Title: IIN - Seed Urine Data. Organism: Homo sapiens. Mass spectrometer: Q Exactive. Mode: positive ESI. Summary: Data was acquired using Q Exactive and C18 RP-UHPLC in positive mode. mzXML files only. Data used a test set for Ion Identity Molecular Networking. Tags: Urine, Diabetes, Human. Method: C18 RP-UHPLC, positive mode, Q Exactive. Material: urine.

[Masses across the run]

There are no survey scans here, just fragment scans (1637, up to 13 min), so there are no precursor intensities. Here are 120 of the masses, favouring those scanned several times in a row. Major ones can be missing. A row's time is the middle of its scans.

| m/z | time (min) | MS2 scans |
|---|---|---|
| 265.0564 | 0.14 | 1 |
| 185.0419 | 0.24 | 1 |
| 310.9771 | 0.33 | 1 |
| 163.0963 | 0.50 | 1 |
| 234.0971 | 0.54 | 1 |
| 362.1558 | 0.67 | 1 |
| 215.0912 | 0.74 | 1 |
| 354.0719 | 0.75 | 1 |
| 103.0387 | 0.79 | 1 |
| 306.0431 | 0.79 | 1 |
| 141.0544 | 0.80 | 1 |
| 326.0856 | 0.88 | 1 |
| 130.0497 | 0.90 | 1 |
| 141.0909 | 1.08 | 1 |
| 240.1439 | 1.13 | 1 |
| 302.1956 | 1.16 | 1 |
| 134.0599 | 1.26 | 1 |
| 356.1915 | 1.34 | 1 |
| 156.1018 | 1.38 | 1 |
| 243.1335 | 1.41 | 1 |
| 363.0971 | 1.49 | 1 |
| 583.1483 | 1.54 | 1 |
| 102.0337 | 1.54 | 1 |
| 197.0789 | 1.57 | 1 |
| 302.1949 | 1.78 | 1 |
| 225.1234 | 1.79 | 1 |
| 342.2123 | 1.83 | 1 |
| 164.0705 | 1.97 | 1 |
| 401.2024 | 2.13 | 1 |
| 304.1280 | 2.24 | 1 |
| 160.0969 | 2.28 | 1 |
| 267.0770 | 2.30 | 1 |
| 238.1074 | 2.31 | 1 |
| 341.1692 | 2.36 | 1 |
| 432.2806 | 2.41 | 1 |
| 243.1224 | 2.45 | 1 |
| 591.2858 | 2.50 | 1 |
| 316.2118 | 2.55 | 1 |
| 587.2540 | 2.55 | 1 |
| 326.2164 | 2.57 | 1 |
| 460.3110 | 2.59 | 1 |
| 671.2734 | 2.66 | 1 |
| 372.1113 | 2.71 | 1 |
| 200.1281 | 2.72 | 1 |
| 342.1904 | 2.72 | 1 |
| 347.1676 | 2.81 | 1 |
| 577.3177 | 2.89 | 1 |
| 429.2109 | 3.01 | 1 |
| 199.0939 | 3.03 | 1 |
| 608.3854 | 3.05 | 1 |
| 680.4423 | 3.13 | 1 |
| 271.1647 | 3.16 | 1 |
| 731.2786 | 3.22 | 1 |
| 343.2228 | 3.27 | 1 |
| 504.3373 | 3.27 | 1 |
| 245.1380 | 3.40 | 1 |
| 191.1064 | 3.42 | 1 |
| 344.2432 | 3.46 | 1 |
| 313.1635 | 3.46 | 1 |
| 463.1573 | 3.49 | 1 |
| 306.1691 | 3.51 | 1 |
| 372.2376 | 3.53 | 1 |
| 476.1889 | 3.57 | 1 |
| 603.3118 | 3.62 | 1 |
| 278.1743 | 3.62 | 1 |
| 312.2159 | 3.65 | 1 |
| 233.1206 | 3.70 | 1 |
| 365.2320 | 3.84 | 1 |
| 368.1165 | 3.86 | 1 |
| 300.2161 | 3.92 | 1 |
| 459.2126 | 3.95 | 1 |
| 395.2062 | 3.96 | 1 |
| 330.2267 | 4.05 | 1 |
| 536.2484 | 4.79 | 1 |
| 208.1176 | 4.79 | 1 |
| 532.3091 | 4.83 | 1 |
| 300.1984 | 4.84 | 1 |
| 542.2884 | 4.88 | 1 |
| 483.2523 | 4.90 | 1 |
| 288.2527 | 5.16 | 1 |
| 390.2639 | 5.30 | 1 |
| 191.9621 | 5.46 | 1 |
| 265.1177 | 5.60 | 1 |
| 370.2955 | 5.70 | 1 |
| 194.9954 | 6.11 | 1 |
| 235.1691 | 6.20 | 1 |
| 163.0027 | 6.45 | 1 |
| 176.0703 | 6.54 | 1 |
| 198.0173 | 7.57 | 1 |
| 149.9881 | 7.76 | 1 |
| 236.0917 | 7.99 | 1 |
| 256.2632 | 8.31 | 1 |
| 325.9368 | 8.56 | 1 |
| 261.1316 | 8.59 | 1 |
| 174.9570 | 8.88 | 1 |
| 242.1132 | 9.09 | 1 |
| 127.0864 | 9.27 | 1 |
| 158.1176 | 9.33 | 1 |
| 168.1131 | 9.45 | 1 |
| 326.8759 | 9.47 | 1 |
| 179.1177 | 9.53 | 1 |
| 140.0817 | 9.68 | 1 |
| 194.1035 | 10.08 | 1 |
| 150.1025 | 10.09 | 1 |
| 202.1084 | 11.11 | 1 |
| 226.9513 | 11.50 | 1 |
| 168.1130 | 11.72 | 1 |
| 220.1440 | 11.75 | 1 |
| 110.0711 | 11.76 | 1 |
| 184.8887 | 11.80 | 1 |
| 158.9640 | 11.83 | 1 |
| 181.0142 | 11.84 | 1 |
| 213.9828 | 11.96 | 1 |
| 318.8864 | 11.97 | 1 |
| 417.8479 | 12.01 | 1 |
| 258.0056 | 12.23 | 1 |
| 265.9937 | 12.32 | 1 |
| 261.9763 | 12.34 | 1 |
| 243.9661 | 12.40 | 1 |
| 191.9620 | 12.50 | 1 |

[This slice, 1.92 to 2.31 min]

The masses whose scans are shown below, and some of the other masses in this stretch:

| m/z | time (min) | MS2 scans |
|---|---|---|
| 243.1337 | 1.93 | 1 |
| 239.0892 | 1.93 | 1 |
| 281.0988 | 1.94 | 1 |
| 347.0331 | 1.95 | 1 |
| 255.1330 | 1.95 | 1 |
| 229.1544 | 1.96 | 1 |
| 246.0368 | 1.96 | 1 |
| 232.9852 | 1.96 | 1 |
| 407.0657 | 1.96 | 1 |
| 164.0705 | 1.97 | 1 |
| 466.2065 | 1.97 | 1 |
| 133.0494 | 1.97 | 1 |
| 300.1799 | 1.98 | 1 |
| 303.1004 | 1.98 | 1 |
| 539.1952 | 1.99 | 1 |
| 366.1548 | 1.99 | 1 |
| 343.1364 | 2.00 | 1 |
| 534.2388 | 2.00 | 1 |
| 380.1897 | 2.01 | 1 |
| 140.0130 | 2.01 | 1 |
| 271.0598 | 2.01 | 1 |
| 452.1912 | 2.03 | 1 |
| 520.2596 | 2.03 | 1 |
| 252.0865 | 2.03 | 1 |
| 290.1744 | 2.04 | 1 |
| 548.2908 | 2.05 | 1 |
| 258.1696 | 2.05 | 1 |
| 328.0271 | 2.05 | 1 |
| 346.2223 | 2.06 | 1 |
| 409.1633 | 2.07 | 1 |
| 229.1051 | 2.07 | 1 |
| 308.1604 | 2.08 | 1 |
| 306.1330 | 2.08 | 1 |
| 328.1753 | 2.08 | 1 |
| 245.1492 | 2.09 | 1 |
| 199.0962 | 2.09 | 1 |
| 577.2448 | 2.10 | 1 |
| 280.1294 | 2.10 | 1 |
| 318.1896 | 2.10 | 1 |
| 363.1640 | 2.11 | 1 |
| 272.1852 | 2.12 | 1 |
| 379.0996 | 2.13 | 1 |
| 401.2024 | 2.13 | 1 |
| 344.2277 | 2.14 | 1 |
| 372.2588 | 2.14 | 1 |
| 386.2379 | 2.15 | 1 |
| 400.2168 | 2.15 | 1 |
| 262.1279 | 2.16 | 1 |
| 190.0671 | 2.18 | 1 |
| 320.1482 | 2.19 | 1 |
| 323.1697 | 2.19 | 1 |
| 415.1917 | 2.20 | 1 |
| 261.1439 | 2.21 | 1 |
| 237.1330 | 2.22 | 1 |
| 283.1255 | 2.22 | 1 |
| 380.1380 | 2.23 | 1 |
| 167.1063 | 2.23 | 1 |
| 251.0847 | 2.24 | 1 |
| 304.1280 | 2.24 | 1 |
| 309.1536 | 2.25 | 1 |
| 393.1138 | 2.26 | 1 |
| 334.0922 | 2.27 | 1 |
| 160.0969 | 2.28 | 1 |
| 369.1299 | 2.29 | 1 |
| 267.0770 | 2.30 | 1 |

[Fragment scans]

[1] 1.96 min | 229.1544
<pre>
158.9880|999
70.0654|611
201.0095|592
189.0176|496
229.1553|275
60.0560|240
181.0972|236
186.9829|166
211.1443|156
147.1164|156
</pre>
Composition C11H21N2O3+; not identified further. This scan alone may not settle the call.

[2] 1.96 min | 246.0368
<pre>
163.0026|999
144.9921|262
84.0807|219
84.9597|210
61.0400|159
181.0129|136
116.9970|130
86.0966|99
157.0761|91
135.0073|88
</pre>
Reads as calcium adduct ion (CaC4H13N3O5Na+).

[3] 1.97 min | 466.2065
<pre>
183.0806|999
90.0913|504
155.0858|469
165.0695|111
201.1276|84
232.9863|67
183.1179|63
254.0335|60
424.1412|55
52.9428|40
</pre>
Small ions: 155.0858 C12H11+, 90.0913 C4H12NO+. No formula scored well. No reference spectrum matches.

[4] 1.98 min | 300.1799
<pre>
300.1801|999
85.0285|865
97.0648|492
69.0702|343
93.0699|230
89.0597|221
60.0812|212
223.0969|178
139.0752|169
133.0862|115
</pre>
CAR 8:2;O, C15H25NO5, [M+H]+; acylcarnitine by its class-specific fragments.
Annotated peaks: m/z 300.1801 precursor; m/z 223.0969 C12H15O4+; m/z 139.0752 C8H11O2+; m/z 133.0862 C6H13O3+; m/z 97.0648 C6H9O+; m/z 93.0699 C7H9+; m/z 89.0597 C4H9O2+; m/z 85.0285 C4H5O2+; m/z 69.0702 C5H9+; m/z 60.0812 C3H10N+

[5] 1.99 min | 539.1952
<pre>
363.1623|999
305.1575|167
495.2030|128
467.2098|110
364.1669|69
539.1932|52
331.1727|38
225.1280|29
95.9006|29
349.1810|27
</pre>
C20H36NaO15+; most likely C20H36O15 as [M+Na]+. No structure assigned. Class: Organooxygen compounds. Another ion of the same compound would help confirm this.
Annotated peaks: m/z 539.1932 precursor; m/z 495.2030 C19H36NaO13+ (loss of CO2); m/z 363.1623 C14H28NaO9+; m/z 305.1575 C12H26NaO7+

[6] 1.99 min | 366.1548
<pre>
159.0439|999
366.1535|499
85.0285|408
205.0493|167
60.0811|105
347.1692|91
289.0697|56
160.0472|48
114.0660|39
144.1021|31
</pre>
C18H24NO7+; most likely C18H23NO7 as [M+H]+. No structure assigned.
Annotated peaks: m/z 366.1535 precursor; m/z 289.0697 C15H13O6+; m/z 205.0493 C11H9O4+; m/z 159.0439 C10H7O2+; m/z 85.0285 C4H5O2+; m/z 60.0811 C3H10N+

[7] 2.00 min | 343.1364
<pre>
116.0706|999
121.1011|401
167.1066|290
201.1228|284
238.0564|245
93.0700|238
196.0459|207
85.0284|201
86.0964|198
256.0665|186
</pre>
Small ions: 121.1011 C9H13+, 116.0706 C5H10NO2+, 93.0700 C7H9+, 86.0964 C5H12N+, 85.0284 C4H5O2+. Possible markers: 86.0964 (leucine or isoleucine immonium). No formula scored well. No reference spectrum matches.

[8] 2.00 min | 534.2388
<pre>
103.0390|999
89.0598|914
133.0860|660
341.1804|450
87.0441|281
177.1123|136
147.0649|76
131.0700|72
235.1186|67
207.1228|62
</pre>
Comes out with scan 5, and the two masses fit one molecule, C20H36O15, as [M+Na]+ there and [M+NH4]+ here. The ion is then C20H40NO15+.
Ranked candidates for C20H36O15 [M+NH4]+: O=C(COCCOCCOCCOCCOCCOCCO)OC1OC(C(=O)O)C(O)C(O)C1O (in silico), p=0.15; something else, p=0.85
Annotated peaks: m/z 341.1804 C14H29O9+; m/z 235.1186 C10H19O6+; m/z 207.1228 C9H19O5+; m/z 177.1123 C8H17O4+; m/z 147.0649 C6H11O4+; m/z 133.0860 C6H13O3+; m/z 131.0700 C6H11O3+; m/z 103.0390 C4H7O3+; m/z 89.0598 C4H9O2+; m/z 87.0441 C4H7O2+

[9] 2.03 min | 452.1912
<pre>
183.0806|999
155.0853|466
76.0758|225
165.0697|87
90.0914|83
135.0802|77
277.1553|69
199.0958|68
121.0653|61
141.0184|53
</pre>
Best ion formula, uncertain: C22H30NO9+.
Annotated peaks: m/z 199.0958 C10H15O4+; m/z 183.0806 C13H11O+; m/z 165.0697 C13H9+; m/z 155.0853 C12H11+; m/z 141.0184 C6H5O4+; m/z 135.0802 C9H11O+; m/z 121.0653 C8H9O+

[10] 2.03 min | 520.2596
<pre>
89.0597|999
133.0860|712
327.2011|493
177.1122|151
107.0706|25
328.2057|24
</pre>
C20H42NO14+; most likely C20H38O14 as [M+NH4]+. No structure assigned. Class: Organooxygen compounds.
Ranked candidates for C20H38O14 [M+NH4]+: O=C(O)C1OC(OCCOCCOCCOCCOCCOCCOCCO)C(O)C(O)C1O (in silico), p=0.21; something else, p=0.79
Annotated peaks: m/z 327.2011 C14H31O8+; m/z 177.1122 C8H17O4+; m/z 133.0860 C6H13O3+; m/z 89.0597 C4H9O2+

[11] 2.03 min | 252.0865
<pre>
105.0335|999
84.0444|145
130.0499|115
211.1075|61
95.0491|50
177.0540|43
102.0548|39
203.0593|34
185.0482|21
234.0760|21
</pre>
C12H13NO5, seen as [M+H]+. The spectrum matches 2-(phenylcarbonylamino)pentanedioic acid, O=C(O)CCC(NC(=O)c1ccccc1)C(=O)O (MSI level 2). Compound class: Organic acids and derivatives > Carboxylic acids and derivatives.
Annotated peaks: m/z 234.0760 C12H12NO4+ (loss of H2O); m/z 130.0499 C5H8NO3+; m/z 105.0335 C7H5O+ benzoyl; m/z 102.0548 C4H8NO2+; m/z 84.0444 C4H6NO+

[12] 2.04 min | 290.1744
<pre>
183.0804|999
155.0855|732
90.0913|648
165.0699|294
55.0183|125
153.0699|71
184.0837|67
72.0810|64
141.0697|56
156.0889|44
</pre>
Composition C17H24NO3+; not identified further. This scan alone may not settle the call.
Annotated peaks: m/z 155.0855 C12H11+; m/z 153.0699 C12H9+; m/z 141.0697 C11H9+; m/z 90.0913 C4H12NO+; m/z 72.0810 C4H10N+; m/z 55.0183 C3H3O+

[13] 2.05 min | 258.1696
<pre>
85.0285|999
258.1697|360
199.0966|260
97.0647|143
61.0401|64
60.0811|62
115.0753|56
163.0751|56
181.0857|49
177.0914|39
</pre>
acylcarnitine; CAR 6:1; C13H23NO4; [M+H]+.
Annotated peaks: m/z 258.1697 precursor; m/z 199.0966 C10H15O4+ (loss of C3H9N); m/z 181.0857 C10H13O3+; m/z 163.0751 C10H11O2+; m/z 115.0753 C6H11O2+; m/z 97.0647 C6H9O+; m/z 85.0285 C4H5O2+; m/z 60.0811 C3H10N+

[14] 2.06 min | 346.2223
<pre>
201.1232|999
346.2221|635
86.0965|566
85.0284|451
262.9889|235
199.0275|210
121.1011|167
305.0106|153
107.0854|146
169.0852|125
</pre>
acylcarnitine; CAR 10:1;O2; C17H31NO6; [M+H]+. The places of the oxygens and of any double bond are not determined.
Annotated peaks: m/z 346.2221 precursor; m/z 169.0852 C9H13O3+; m/z 121.1011 C9H13+; m/z 107.0854 C8H11+; m/z 86.0965 C5H12N+; m/z 85.0284 C4H5O2+

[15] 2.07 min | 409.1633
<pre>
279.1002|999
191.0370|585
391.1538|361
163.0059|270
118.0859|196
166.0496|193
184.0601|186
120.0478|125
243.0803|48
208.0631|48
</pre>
C16H29N2O8S+; most likely C16H28N2O8S as [M+H]+. No structure assigned.
Annotated peaks: m/z 391.1538 C16H27N2O7S+ (loss of H2O); m/z 279.1002 C10H19N2O5S+; m/z 243.0803 C10H15N2O3S+; m/z 191.0370 C7H11O4S+; m/z 184.0601 C8H10NO4+; m/z 166.0496 C8H8NO3+; m/z 163.0059 C5H7O4S+; m/z 120.0478 C4H10NOS+; m/z 118.0859 C5H12NO2+

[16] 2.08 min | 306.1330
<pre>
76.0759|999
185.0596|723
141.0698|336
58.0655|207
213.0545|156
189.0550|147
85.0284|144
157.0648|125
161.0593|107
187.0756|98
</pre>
Best ion formula, uncertain: C16H20NO5+.
Annotated peaks: m/z 213.0545 C13H9O3+; m/z 189.0550 C11H9O3+; m/z 187.0756 C12H11O2+; m/z 185.0596 C12H9O2+; m/z 161.0593 C10H9O2+; m/z 157.0648 C11H9O+; m/z 141.0698 C11H9+; m/z 85.0284 C4H5O2+; m/z 76.0759 C3H10NO+; m/z 58.0655 C3H8N+

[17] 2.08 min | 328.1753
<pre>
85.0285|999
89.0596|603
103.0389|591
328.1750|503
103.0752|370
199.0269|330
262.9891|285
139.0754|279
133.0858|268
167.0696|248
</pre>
C16H26NO6+; most likely C16H25NO6 as [M+H]+. No structure assigned. Class: Fatty Acyls.
Ranked candidates for C16H25NO6 [M+H]+: C=C(CCC(=O)O)C(=C)CC(=O)OC(CC(=O)[O-])C[N+](C)(C)C, p=0.06; something else, p=0.94
Annotated peaks: m/z 328.1750 precursor; m/z 167.0696 C9H11O3+; m/z 139.0754 C8H11O2+; m/z 133.0858 C6H13O3+; m/z 103.0752 C5H11O2+; m/z 103.0389 C4H7O3+; m/z 89.0596 C4H9O2+; m/z 85.0285 C4H5O2+

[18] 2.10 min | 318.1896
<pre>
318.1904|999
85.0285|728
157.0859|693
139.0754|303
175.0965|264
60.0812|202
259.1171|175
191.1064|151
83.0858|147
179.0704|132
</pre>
acylcarnitine; CAR 8:1;O2; C15H27NO6; [M+H]+.
Annotated peaks: m/z 318.1904 precursor; m/z 259.1171 C12H19O6+ (loss of C3H9N); m/z 191.1064 C12H15O2+; m/z 175.0965 C8H15O4+; m/z 157.0859 C8H13O3+; m/z 139.0754 C8H11O2+; m/z 85.0285 C4H5O2+; m/z 83.0858 C6H11+; m/z 60.0812 C3H10N+

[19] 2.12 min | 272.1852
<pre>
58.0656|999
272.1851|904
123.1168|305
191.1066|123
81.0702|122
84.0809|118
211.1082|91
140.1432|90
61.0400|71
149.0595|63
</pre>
C14H26NO4+; most likely C14H25NO4 as [M+H]+. No structure assigned. Class: Fatty Acyls.
Ranked candidates for C14H25NO4 [M+H]+: COC(=O)CCC(=O)OC1CC(C)(C)NC(C)(C)C1, p=0.25; CC1(C)CC(OC(=O)CCCC(=O)O)CC(C)(C)N1, p=0.23; CC(CC(=O)OC1CC(C)(C)NC(C)(C)C1)C(=O)O, p=0.04; something else, p=0.48
Annotated peaks: m/z 272.1851 precursor; m/z 191.1066 C12H15O2+; m/z 149.0595 C9H9O2+; m/z 140.1432 C9H18N+; m/z 123.1168 C9H15+; m/z 84.0809 C5H10N+; m/z 81.0702 C6H9+; m/z 58.0656 C3H8N+

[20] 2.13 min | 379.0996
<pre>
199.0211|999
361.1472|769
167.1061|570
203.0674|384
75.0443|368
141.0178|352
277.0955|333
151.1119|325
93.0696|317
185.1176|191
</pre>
Precursor loses C6H8O6 to 203.0674. Small ions: 151.1119 C10H15O+, 93.0696 C7H9+, 75.0443 C3H7O2+. No formula scored well. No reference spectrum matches.

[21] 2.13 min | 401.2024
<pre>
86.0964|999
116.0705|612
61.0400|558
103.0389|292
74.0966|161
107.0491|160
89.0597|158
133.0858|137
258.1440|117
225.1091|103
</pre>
C17H29N4O7+; most likely C17H28N4O7 as [M+H]+. No structure assigned. Class: Carboxylic acids and derivatives.
Annotated peaks: m/z 258.1440 C11H20N3O4+; m/z 225.1091 C7H17N2O6+; m/z 133.0858 C6H13O3+; m/z 116.0705 C5H10NO2+; m/z 107.0491 C7H7O+; m/z 103.0389 C4H7O3+; m/z 89.0597 C4H9O2+; m/z 86.0964 C5H12N+; m/z 74.0966 C4H12N+

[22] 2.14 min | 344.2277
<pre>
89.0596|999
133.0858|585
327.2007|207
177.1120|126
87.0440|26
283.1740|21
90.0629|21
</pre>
[M+NH4]+ of C14H30O8: heptaethylene glycol, OCCOCCOCCOCCOCCOCCOCCO. Class: Organooxygen compounds.
Ranked candidates for C14H30O8 [M+NH4]+: heptaethylene glycol, OCCOCCOCCOCCOCCOCCOCCO, p=0.96; something else, p=0.04
Annotated peaks: m/z 327.2007 C14H31O8+ (loss of NH3); m/z 177.1120 C8H17O4+; m/z 133.0858 C6H13O3+; m/z 89.0596 C4H9O2+

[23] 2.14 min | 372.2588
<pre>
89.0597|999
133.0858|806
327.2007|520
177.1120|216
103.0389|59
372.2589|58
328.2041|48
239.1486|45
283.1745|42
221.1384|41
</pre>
C16H38NO8+; most likely C16H34O8 as [M+NH4]+. No structure assigned. Class: Organooxygen compounds.
Ranked candidates for C16H34O8 [M+NH4]+: CCOCCOCCOCCOCCOCCOCCOCCO, p=0.20; something else, p=0.80
Annotated peaks: m/z 372.2589 precursor; m/z 327.2007 C14H31O8+ (loss of C2H7N); m/z 283.1745 C12H27O7+ (loss of C4H11NO); m/z 239.1486 C10H23O6+; m/z 177.1120 C8H17O4+; m/z 133.0858 C6H13O3+; m/z 103.0389 C4H7O3+; m/z 89.0597 C4H9O2+

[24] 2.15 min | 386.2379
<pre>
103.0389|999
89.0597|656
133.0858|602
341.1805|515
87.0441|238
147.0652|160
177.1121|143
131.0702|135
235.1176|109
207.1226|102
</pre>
C16H36NO9+; most likely C16H32O9 as [M+NH4]+. No structure assigned.
Ranked candidates for C16H32O9 [M+NH4]+: CCOC(=O)COCCOCCOCCOCCOCCOCCO, p=0.14; something else, p=0.86
Annotated peaks: m/z 341.1805 C14H29O9+ (loss of C2H7N); m/z 207.1226 C9H19O5+; m/z 177.1121 C8H17O4+; m/z 147.0652 C6H11O4+; m/z 133.0858 C6H13O3+; m/z 131.0702 C6H11O3+; m/z 103.0389 C4H7O3+; m/z 89.0597 C4H9O2+; m/z 87.0441 C4H7O2+

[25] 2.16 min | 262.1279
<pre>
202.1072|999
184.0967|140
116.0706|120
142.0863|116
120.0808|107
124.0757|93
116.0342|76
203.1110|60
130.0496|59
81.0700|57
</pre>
C11H20NO6+; most likely C11H19NO6 as [M+H]+. No structure assigned. Class: Carboxylic acids and derivatives.
Ranked candidates for C11H19NO6 [M+H]+: CC(=O)OCC(C)(C)C(O)C(=O)NCCC(=O)O (in silico), p=0.12; CC(=O)OC(=O)CCNC(=O)C(O)C(C)(C)CO, p=0.05; something else, p=0.83
Annotated peaks: m/z 202.1072 C9H16NO4+ (loss of C2H4O2); m/z 184.0967 C9H14NO3+ (loss of C2H6O3); m/z 142.0863 C7H12NO2+; m/z 130.0496 C5H8NO3+; m/z 124.0757 C7H10NO+; m/z 120.0808 C8H10N+; m/z 116.0706 C5H10NO2+; m/z 116.0342 C4H6NO3+; m/z 81.0700 C6H9+

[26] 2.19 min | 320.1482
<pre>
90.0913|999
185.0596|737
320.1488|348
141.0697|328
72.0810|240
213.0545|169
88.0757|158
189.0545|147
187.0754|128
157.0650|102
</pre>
Best ion formula, uncertain: C17H22NO5+.
Annotated peaks: m/z 320.1488 precursor; m/z 189.0545 C11H9O3+; m/z 187.0754 C12H11O2+; m/z 185.0596 C12H9O2+; m/z 157.0650 C11H9O+; m/z 141.0697 C11H9+; m/z 90.0913 C4H12NO+; m/z 88.0757 C4H10NO+; m/z 72.0810 C4H10N+

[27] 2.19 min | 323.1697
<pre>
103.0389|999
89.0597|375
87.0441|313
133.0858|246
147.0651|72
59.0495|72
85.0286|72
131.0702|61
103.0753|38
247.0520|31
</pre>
Composition C14H27O8+; not identified further.
Ranked candidates for C14H26O8 [M+H]+: 1,4,7,10,13,16,19-heptaoxacyclohenicosan-2-one, O=C1COCCOCCOCCOCCOCCOCCO1, p=0.43; something else, p=0.57
Annotated peaks: m/z 147.0651 C6H11O4+; m/z 133.0858 C6H13O3+; m/z 131.0702 C6H11O3+; m/z 103.0389 C4H7O3+; m/z 89.0597 C4H9O2+; m/z 87.0441 C4H7O2+; m/z 85.0286 C4H5O2+; m/z 59.0495 C3H7O+

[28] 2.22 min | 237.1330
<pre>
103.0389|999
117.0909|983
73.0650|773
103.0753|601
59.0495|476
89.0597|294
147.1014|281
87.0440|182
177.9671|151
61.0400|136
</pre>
C10H21O6+; most likely C10H20O6 as [M+H]+. No structure assigned.
Annotated peaks: m/z 147.1014 C7H15O3+ (loss of C3H6O3); m/z 117.0909 C6H13O2+; m/z 103.0753 C5H11O2+; m/z 103.0389 C4H7O3+; m/z 89.0597 C4H9O2+; m/z 87.0440 C4H7O2+; m/z 73.0650 C4H9O+; m/z 59.0495 C3H7O+

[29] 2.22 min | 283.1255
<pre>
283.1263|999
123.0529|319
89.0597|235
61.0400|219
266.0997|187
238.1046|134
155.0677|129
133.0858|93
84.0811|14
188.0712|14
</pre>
C11H20N2NaO5+; most likely C11H20N2O5 as [M+Na]+. No structure assigned. Class: Carboxylic acids and derivatives.
Ranked candidates for C11H20N2O5 [M+Na]+: NC(=O)CCC(NC(=O)CCCCCO)C(=O)O (in silico), p=0.09; 5-amino-2-[(2-butoxyacetyl)amino]-5-oxopentanoic acid, CCCCOCC(=O)NC(CCC(N)=O)C(=O)O, p=0.04; something else, p=0.87
Annotated peaks: m/z 283.1263 precursor; m/z 266.0997 C11H17NNaO5+ (loss of NH3); m/z 238.1046 C10H17NNaO4+ (loss of CH3NO); m/z 188.0712 C11H10NO2+; m/z 155.0677 C6H12NaO3+; m/z 133.0858 C6H13O3+; m/z 123.0529 C4H8N2NaO+; m/z 89.0597 C4H9O2+; m/z 84.0811 C5H10N+

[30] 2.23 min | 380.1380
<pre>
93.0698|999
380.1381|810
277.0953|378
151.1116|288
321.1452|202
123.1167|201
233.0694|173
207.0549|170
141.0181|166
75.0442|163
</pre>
Small ions: 151.1116 C10H15O+, 123.1167 C9H15+, 93.0698 C7H9+, 75.0442 C3H7O2+. No formula scored well. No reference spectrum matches.

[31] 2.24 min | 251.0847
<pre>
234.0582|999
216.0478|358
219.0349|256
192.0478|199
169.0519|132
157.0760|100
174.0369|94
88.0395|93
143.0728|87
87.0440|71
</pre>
C12H15N2O2S+; most likely C12H14N2O2S as [M+H]+. No structure assigned.
Ranked candidates for C12H14N2O2S [M+H]+: CSc1[nH]c2ccccc2c1CC(N)C(=O)O (in silico), p=0.18; something else, p=0.82
Annotated peaks: m/z 234.0582 C12H12NO2S+ (loss of NH3); m/z 219.0349 C11H9NO2S+•; m/z 216.0478 C12H10NOS+ (loss of H2O + NH3); m/z 192.0478 C10H10NOS+ (loss of C2H5NO); m/z 174.0369 C10H8NS+ (loss of C2H7NO2); m/z 169.0519 C11H7NO+•; m/z 157.0760 C10H9N2+ (loss of C2H6O2S); m/z 88.0395 C3H6NO2+; m/z 87.0440 C4H7O2+

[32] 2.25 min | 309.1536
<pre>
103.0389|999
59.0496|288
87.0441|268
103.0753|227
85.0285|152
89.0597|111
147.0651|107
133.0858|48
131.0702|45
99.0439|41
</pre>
Best ion formula, uncertain: C13H25O8+.
Annotated peaks: m/z 147.0651 C6H11O4+; m/z 133.0858 C6H13O3+; m/z 131.0702 C6H11O3+; m/z 103.0753 C5H11O2+; m/z 103.0389 C4H7O3+; m/z 99.0439 C5H7O2+; m/z 89.0597 C4H9O2+; m/z 87.0441 C4H7O2+; m/z 85.0285 C4H5O2+; m/z 59.0496 C3H7O+

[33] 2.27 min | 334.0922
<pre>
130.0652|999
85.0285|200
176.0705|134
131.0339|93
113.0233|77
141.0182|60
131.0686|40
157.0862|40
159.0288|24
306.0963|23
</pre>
Composition C16H16NO7+; not identified further.
Ranked candidates for C16H17NO8 [M+H-H2O]+: Indolylacetylglucuronide, O=C(Cc1c[nH]c2ccccc12)OC1OC(C(=O)O)C(O)C(O)C1O, p=0.07; O=C(O)Cc1cn(C2OC(C(=O)O)C(O)C(O)C2O)c2ccccc12 (in silico), p=0.04; something else, p=0.89
Annotated peaks: m/z 176.0705 C10H10NO2+; m/z 141.0182 C6H5O4+; m/z 131.0339 C5H7O4+; m/z 130.0652 C9H8N+; m/z 113.0233 C5H5O3+; m/z 85.0285 C4H5O2+

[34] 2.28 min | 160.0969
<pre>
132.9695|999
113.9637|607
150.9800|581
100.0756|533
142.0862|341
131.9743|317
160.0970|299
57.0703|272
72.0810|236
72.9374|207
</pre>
C7H14NO3+; most likely C7H13NO3 as [M+H]+. No structure assigned. Some main peaks are unassigned, so the spectrum may be mixed.

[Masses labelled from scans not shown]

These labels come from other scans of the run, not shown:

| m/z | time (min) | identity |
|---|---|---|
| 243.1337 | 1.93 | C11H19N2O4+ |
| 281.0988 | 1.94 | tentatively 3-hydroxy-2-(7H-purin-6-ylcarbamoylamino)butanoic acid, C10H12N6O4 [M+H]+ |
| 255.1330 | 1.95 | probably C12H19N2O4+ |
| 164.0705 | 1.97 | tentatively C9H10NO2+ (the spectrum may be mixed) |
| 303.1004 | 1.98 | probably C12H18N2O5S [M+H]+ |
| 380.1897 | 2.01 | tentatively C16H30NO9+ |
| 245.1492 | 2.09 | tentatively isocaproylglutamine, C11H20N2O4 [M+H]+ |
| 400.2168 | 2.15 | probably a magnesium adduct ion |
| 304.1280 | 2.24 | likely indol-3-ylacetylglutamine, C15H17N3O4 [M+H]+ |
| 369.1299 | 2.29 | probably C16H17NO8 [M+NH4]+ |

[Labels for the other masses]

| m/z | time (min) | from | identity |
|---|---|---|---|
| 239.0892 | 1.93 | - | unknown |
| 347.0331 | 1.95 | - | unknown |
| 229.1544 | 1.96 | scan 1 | probably C11H21N2O3+ |
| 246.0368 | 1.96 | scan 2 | probably a calcium adduct ion |
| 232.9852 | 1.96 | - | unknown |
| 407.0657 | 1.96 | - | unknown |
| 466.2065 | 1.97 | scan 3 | unknown |
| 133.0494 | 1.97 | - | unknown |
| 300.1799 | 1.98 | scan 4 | CAR 8:2;O, C15H25NO5 [M+H]+ |
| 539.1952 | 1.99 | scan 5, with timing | probably [M+Na]+ of the molecule that gives 534.2388 (C20H36O15), in a PEG-type series, so probably a contaminant |
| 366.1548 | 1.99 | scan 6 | probably C18H23NO7 [M+H]+ |
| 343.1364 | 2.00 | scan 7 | unknown |
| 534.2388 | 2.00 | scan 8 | probably C20H36O15 [M+NH4]+, in a PEG-type series, so probably a contaminant |
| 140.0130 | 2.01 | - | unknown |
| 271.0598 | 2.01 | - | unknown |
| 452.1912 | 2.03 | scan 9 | tentatively C22H30NO9+ |
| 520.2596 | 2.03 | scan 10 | probably C20H38O14 [M+NH4]+ |
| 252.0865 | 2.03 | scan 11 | putatively 2-(phenylcarbonylamino)pentanedioic acid, C12H13NO5 [M+H]+ |
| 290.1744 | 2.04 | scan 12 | probably C17H24NO3+ |
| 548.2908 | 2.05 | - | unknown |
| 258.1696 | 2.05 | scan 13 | CAR 6:1, C13H23NO4 [M+H]+ |
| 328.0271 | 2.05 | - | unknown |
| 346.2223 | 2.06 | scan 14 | CAR 10:1;O2, C17H31NO6 [M+H]+ |
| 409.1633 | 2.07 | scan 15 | probably C16H28N2O8S [M+H]+ |
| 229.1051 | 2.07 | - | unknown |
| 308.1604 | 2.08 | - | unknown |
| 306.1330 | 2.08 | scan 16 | tentatively C16H20NO5+ |
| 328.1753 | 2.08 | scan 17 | probably C16H25NO6 [M+H]+ |
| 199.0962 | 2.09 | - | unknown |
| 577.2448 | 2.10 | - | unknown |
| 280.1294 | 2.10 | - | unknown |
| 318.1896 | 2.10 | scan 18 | CAR 8:1;O2, C15H27NO6 [M+H]+ |
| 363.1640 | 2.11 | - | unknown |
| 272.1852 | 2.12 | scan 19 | probably C14H25NO4 [M+H]+ |
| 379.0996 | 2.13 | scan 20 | unknown |
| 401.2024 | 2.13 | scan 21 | probably C17H28N4O7 [M+H]+ |
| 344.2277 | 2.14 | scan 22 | heptaethylene glycol, C14H30O8 [M+NH4]+, usually a lab contaminant |
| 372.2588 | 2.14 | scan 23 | probably C16H34O8 [M+NH4]+, in a PEG-type series, so probably a contaminant |
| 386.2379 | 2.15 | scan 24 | probably C16H32O9 [M+NH4]+ |
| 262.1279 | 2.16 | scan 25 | probably C11H19NO6 [M+H]+ |
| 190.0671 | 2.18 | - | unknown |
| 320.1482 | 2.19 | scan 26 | tentatively C17H22NO5+ |
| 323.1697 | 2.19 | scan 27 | C14H27O8+ |
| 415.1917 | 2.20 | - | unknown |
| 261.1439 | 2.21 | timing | probably [M+H]+ of the molecule that gives 283.1255 (C11H20N2O5) |
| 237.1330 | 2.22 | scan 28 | probably C10H20O6 [M+H]+ |
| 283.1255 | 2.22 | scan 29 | probably C11H20N2O5 [M+Na]+ |
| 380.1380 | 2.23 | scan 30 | unknown |
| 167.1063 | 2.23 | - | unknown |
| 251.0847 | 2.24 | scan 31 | probably C12H14N2O2S [M+H]+ |
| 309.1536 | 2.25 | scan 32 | tentatively C13H25O8+ |
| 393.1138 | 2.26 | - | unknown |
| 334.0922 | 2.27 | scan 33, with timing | probably [M+H-H2O]+ of the molecule that gives 369.1299 (C16H17NO8) |
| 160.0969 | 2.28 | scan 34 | probably C7H13NO3 [M+H]+ (the spectrum may be mixed) |
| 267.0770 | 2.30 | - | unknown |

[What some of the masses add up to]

- At 2.00 min, 2 masses probably come from one molecule, C20H36O15, in a PEG-type series, so probably a contaminant: 534.2388 [M+NH4]+ and 539.1952 [M+Na]+.
- At 2.22 min, 2 masses probably come from one molecule, C11H20N2O5: 283.1255 [M+Na]+ and 261.1439 [M+H]+.
- At 2.29 min, 2 masses probably come from one molecule, C16H17NO8: 369.1299 [M+NH4]+ and 334.0922 [M+H-H2O]+.